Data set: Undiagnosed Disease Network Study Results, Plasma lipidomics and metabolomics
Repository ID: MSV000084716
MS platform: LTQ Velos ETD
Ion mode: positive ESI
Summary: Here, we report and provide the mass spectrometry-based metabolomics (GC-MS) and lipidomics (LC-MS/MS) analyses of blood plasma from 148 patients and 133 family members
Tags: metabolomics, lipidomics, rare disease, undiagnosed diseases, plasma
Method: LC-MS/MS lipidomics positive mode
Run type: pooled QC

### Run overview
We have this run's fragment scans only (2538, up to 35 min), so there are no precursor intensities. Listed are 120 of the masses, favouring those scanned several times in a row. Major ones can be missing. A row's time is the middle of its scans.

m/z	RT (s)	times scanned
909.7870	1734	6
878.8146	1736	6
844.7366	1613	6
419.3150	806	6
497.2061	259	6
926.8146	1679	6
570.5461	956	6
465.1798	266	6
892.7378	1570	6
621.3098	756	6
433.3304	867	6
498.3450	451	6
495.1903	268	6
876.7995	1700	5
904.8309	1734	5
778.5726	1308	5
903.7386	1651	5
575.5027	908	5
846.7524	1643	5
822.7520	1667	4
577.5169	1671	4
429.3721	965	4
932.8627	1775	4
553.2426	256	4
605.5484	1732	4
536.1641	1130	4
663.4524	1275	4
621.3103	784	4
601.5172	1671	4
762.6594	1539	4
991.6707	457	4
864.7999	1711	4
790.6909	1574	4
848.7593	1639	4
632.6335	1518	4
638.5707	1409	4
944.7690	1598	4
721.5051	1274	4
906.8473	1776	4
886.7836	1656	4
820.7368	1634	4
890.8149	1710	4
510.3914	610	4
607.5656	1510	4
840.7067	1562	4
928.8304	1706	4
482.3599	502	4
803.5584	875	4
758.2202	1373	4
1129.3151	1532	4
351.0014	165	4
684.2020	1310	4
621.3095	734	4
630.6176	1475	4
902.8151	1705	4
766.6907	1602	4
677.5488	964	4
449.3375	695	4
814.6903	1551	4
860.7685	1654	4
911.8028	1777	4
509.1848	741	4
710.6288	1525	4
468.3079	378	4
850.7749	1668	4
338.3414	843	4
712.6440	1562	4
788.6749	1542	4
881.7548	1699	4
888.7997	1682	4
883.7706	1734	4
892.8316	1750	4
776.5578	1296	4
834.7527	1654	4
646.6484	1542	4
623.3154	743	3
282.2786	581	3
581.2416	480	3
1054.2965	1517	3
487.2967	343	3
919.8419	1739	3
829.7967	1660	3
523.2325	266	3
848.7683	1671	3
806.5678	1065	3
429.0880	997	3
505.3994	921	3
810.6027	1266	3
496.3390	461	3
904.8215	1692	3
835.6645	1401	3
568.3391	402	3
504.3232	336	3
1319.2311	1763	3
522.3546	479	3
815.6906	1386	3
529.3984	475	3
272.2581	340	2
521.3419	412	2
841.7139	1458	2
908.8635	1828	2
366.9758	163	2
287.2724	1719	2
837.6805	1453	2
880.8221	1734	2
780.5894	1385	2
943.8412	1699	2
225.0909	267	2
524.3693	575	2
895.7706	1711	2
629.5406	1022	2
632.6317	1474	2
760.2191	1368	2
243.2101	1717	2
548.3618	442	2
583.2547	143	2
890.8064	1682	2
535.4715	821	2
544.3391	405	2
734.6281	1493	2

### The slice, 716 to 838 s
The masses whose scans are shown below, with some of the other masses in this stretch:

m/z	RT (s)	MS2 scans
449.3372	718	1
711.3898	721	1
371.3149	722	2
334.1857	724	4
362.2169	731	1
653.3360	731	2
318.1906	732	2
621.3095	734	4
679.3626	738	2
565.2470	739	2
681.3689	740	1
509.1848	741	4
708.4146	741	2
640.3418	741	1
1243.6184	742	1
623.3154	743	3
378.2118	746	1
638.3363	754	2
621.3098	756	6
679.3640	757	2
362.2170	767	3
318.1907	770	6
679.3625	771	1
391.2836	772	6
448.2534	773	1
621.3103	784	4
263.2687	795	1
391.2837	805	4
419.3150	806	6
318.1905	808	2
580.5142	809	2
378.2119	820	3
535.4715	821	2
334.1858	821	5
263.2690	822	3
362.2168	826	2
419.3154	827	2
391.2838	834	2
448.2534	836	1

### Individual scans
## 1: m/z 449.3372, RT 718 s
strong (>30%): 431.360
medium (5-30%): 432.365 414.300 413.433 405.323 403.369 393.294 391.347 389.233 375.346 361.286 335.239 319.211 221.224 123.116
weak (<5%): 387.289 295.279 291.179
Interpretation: Best ion formula, uncertain: C26H45N2O4+. A better scan would help confirm this. Much of the strong signal is not assigned to this ion.

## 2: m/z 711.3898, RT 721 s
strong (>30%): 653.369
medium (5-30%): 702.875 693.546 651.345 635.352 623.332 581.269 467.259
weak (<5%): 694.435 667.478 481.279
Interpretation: No confident formula. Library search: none.

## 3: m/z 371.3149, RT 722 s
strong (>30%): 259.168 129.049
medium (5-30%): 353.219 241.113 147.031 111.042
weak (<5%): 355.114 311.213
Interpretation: The ion is C22H43O4+. A better scan would help confirm this. Much of the strong signal is not assigned to this ion.

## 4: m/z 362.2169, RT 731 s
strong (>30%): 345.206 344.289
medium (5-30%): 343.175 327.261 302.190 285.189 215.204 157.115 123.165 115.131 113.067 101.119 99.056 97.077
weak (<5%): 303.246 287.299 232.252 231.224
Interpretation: The ion is C17H32NO7+. A better scan would help confirm this.

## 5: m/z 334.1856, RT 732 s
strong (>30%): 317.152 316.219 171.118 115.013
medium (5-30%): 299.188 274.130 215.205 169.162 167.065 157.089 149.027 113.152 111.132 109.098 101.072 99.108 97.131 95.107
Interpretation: The ion is C15H28NO7+. A better scan would help confirm this.

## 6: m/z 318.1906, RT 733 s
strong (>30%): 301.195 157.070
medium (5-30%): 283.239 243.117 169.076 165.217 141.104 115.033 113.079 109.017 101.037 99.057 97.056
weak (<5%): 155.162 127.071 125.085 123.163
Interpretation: The ion is C15H28NO6+. A better scan would help confirm this. Much of the strong signal is not assigned to this ion.

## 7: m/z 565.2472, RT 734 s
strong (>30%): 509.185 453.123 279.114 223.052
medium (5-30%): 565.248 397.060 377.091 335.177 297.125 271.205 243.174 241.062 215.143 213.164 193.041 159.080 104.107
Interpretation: Best ion formula, uncertain: C29H43O7P2+. (p = 0.58).
Annotated peaks:
565.248 = C29H43O7P2+ (precursor)
509.185 = C25H35O7P2+
453.123 = C21H27O7P2+
397.060 = C17H19O7P2+
377.091 = C15H23O7P2+
335.177 = C19H28O3P+
297.125 = C15H22O4P+
279.114 = C15H20O3P+
271.205 = C19H27O+
243.174 = C17H23O+
241.062 = C11H14O4P+
223.052 = C11H12O3P+
215.143 = C15H19O+
213.164 = C16H21+
159.080 = C11H11O+

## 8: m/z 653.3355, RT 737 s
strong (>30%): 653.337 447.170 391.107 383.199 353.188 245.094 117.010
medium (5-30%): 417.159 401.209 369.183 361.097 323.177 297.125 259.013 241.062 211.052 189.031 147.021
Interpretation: Best ion formula, uncertain: C34H55O8P2+. (p = 0.57).
Annotated peaks:
653.337 = C34H55O8P2+ (precursor)
447.170 = C20H33O7P2+
417.159 = C19H31O6P2+
391.107 = C16H25O7P2+
383.199 = C20H32O5P+
369.183 = C19H30O5P+
361.097 = C15H23O6P2+
353.188 = C19H30O4P+
323.177 = C18H28O3P+
297.125 = C15H22O4P+
259.013 = C6H13O7P2+
245.094 = C11H18O4P+
241.062 = C11H14O4P+
211.052 = C10H12O3P+
189.031 = C7H10O4P+
147.021 = C5H8O3P+

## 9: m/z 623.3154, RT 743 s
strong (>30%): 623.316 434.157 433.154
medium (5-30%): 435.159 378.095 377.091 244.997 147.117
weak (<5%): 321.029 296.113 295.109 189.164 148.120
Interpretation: Best ion formula, uncertain: C33H51O7P2+. The selected precursor is its M+2 isotope peak.

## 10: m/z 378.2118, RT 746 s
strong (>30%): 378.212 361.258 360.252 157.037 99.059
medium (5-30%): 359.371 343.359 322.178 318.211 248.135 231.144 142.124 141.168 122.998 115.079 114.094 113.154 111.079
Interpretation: Best ion formula, uncertain: C17H32NO8+. A better scan would help confirm this.

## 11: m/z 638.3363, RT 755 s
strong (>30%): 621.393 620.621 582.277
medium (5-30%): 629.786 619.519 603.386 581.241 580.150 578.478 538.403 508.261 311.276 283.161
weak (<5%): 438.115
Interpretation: Best ion formula, uncertain: C33H54NO7P2+. Another ion of the same compound would help confirm this.

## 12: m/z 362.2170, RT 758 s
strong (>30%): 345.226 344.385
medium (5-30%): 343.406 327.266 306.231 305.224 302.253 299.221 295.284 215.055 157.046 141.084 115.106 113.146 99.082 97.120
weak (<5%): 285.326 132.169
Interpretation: The ion is C17H32NO7+. A better scan would help confirm this.

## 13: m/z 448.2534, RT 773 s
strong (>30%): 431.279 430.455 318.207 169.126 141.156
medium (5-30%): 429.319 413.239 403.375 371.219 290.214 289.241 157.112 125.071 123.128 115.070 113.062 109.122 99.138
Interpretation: Fragments with one fitting formula: 125.071 C6H9N2O+. No confident formula. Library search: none.

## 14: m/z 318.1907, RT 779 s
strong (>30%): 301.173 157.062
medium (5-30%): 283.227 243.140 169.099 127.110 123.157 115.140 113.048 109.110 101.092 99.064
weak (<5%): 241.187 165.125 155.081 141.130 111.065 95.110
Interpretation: The ion is C15H28NO6+. A better scan would help confirm this. Much of the strong signal is not assigned to this ion.

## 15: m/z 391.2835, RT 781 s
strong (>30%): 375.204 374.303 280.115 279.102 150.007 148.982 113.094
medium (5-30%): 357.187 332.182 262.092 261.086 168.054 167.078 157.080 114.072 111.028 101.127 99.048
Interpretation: Best ion formula, uncertain: C24H39O4+. A better scan would help confirm this. Much of the strong signal is not assigned to this ion.

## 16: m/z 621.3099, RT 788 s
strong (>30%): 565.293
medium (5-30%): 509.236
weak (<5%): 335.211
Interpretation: The ion is C33H51O7P2+. A better scan would help confirm this.

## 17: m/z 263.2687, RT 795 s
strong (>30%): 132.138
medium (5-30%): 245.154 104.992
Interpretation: Best ion formula, uncertain: C14H35N2O2+. (p = 0.74).
Annotated peaks:
132.138 = C7H18NO+

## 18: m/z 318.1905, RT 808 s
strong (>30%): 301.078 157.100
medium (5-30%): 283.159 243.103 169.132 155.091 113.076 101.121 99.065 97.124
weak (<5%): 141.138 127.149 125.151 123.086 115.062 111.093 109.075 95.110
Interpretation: The ion is C15H28NO6+. A better scan would help confirm this. Much of the strong signal is not assigned to this ion.

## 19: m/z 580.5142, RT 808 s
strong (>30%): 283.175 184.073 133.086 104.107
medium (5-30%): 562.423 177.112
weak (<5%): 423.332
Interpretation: Fragments with one fitting formula: 133.086 C6H13O3+, 104.107 C5H14NO+. No confident formula. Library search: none.

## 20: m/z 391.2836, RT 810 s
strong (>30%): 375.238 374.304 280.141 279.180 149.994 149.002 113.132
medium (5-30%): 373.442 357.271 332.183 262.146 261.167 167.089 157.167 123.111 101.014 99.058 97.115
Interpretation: Best ion formula, uncertain: C24H39O4+. Much of the strong signal is not assigned to this ion.

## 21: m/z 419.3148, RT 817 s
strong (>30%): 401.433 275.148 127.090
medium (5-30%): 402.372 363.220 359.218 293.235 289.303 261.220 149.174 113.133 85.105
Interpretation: The ion is C26H43O4+. A better scan would help confirm this. Much of the strong signal is not assigned to this ion.

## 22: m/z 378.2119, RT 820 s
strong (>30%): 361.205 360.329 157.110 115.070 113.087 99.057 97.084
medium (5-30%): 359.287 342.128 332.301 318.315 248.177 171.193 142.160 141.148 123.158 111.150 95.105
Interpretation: Best ion formula, uncertain: C17H32NO8+. A better scan would help confirm this. Much of the strong signal is not assigned to this ion.

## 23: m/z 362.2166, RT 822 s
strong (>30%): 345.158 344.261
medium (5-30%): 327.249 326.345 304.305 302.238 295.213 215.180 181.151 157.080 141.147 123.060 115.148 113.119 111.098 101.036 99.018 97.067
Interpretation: The ion is C17H32NO7+. A better scan would help confirm this. Much of the strong signal is not assigned to this ion.

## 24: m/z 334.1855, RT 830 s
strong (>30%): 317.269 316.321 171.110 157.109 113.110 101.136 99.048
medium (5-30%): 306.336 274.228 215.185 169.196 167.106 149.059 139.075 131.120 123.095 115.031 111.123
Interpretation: The ion is C15H28NO7+. A better scan would help confirm this.

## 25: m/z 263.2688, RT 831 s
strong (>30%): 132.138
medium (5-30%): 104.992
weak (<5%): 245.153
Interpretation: Best ion formula, uncertain: C14H35N2O2+. (p = 0.74).
Annotated peaks:
132.138 = C7H18NO+

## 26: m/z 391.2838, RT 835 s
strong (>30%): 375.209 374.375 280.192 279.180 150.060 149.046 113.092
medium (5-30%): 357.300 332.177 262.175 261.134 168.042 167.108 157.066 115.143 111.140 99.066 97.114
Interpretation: Best ion formula, uncertain: C24H39O4+. A better scan would help confirm this. Much of the strong signal is not assigned to this ion.

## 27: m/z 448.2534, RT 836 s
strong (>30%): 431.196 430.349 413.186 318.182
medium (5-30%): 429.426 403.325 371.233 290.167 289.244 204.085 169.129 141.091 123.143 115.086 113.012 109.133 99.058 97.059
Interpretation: Fragments with one fitting formula: 141.091 C8H13O2+. No confident formula. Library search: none.

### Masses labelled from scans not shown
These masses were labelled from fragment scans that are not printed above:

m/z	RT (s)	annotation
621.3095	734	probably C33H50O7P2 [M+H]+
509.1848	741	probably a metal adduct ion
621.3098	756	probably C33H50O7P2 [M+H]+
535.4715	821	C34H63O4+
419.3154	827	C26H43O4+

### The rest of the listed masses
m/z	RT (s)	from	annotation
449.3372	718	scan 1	tentatively C26H45N2O4+ (the spectrum may be mixed)
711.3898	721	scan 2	unknown
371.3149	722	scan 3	probably C22H43O4+ (the spectrum may be mixed)
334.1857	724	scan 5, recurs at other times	probably C15H28NO7+ (perhaps background, or a peak's tail)
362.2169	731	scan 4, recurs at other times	probably C17H32NO7+ (perhaps background, or a peak's tail)
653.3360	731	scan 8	tentatively C34H55O8P2+
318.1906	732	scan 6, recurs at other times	probably C15H28NO6+ (the spectrum may be mixed) (perhaps background, or a peak's tail)
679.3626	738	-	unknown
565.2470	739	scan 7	tentatively C29H43O7P2+
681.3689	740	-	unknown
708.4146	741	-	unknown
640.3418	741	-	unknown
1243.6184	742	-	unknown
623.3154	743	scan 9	perhaps an isotope peak of C33H51O7P2+
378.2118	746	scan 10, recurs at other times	tentatively C17H32NO8+ (perhaps background, or a peak's tail)
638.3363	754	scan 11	tentatively C33H54NO7P2+
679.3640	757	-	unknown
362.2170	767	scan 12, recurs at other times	probably C17H32NO7+ (perhaps background, or a peak's tail)
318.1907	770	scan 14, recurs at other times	probably C15H28NO6+ (the spectrum may be mixed) (perhaps background, or a peak's tail)
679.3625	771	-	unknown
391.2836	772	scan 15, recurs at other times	tentatively C24H39O4+ (the spectrum may be mixed) (perhaps background, or a peak's tail)
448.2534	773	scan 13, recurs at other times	unknown (perhaps background, or a peak's tail)
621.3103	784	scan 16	probably C33H51O7P2+
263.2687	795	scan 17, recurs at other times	tentatively C14H35N2O2+ (perhaps background, or a peak's tail)
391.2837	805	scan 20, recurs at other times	tentatively C24H39O4+ (the spectrum may be mixed) (perhaps background, or a peak's tail)
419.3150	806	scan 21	probably C26H43O4+ (the spectrum may be mixed)
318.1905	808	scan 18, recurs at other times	probably C15H28NO6+ (the spectrum may be mixed) (perhaps background, or a peak's tail)
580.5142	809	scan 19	unknown
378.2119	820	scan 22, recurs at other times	tentatively C17H32NO8+ (the spectrum may be mixed) (perhaps background, or a peak's tail)
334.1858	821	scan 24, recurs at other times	probably C15H28NO7+ (perhaps background, or a peak's tail)
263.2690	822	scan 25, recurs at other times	tentatively C14H35N2O2+ (perhaps background, or a peak's tail)
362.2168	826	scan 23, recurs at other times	probably C17H32NO7+ (the spectrum may be mixed) (perhaps background, or a peak's tail)
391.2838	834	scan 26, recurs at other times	tentatively C24H39O4+ (the spectrum may be mixed) (perhaps background, or a peak's tail)
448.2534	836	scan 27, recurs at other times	unknown (perhaps background, or a peak's tail)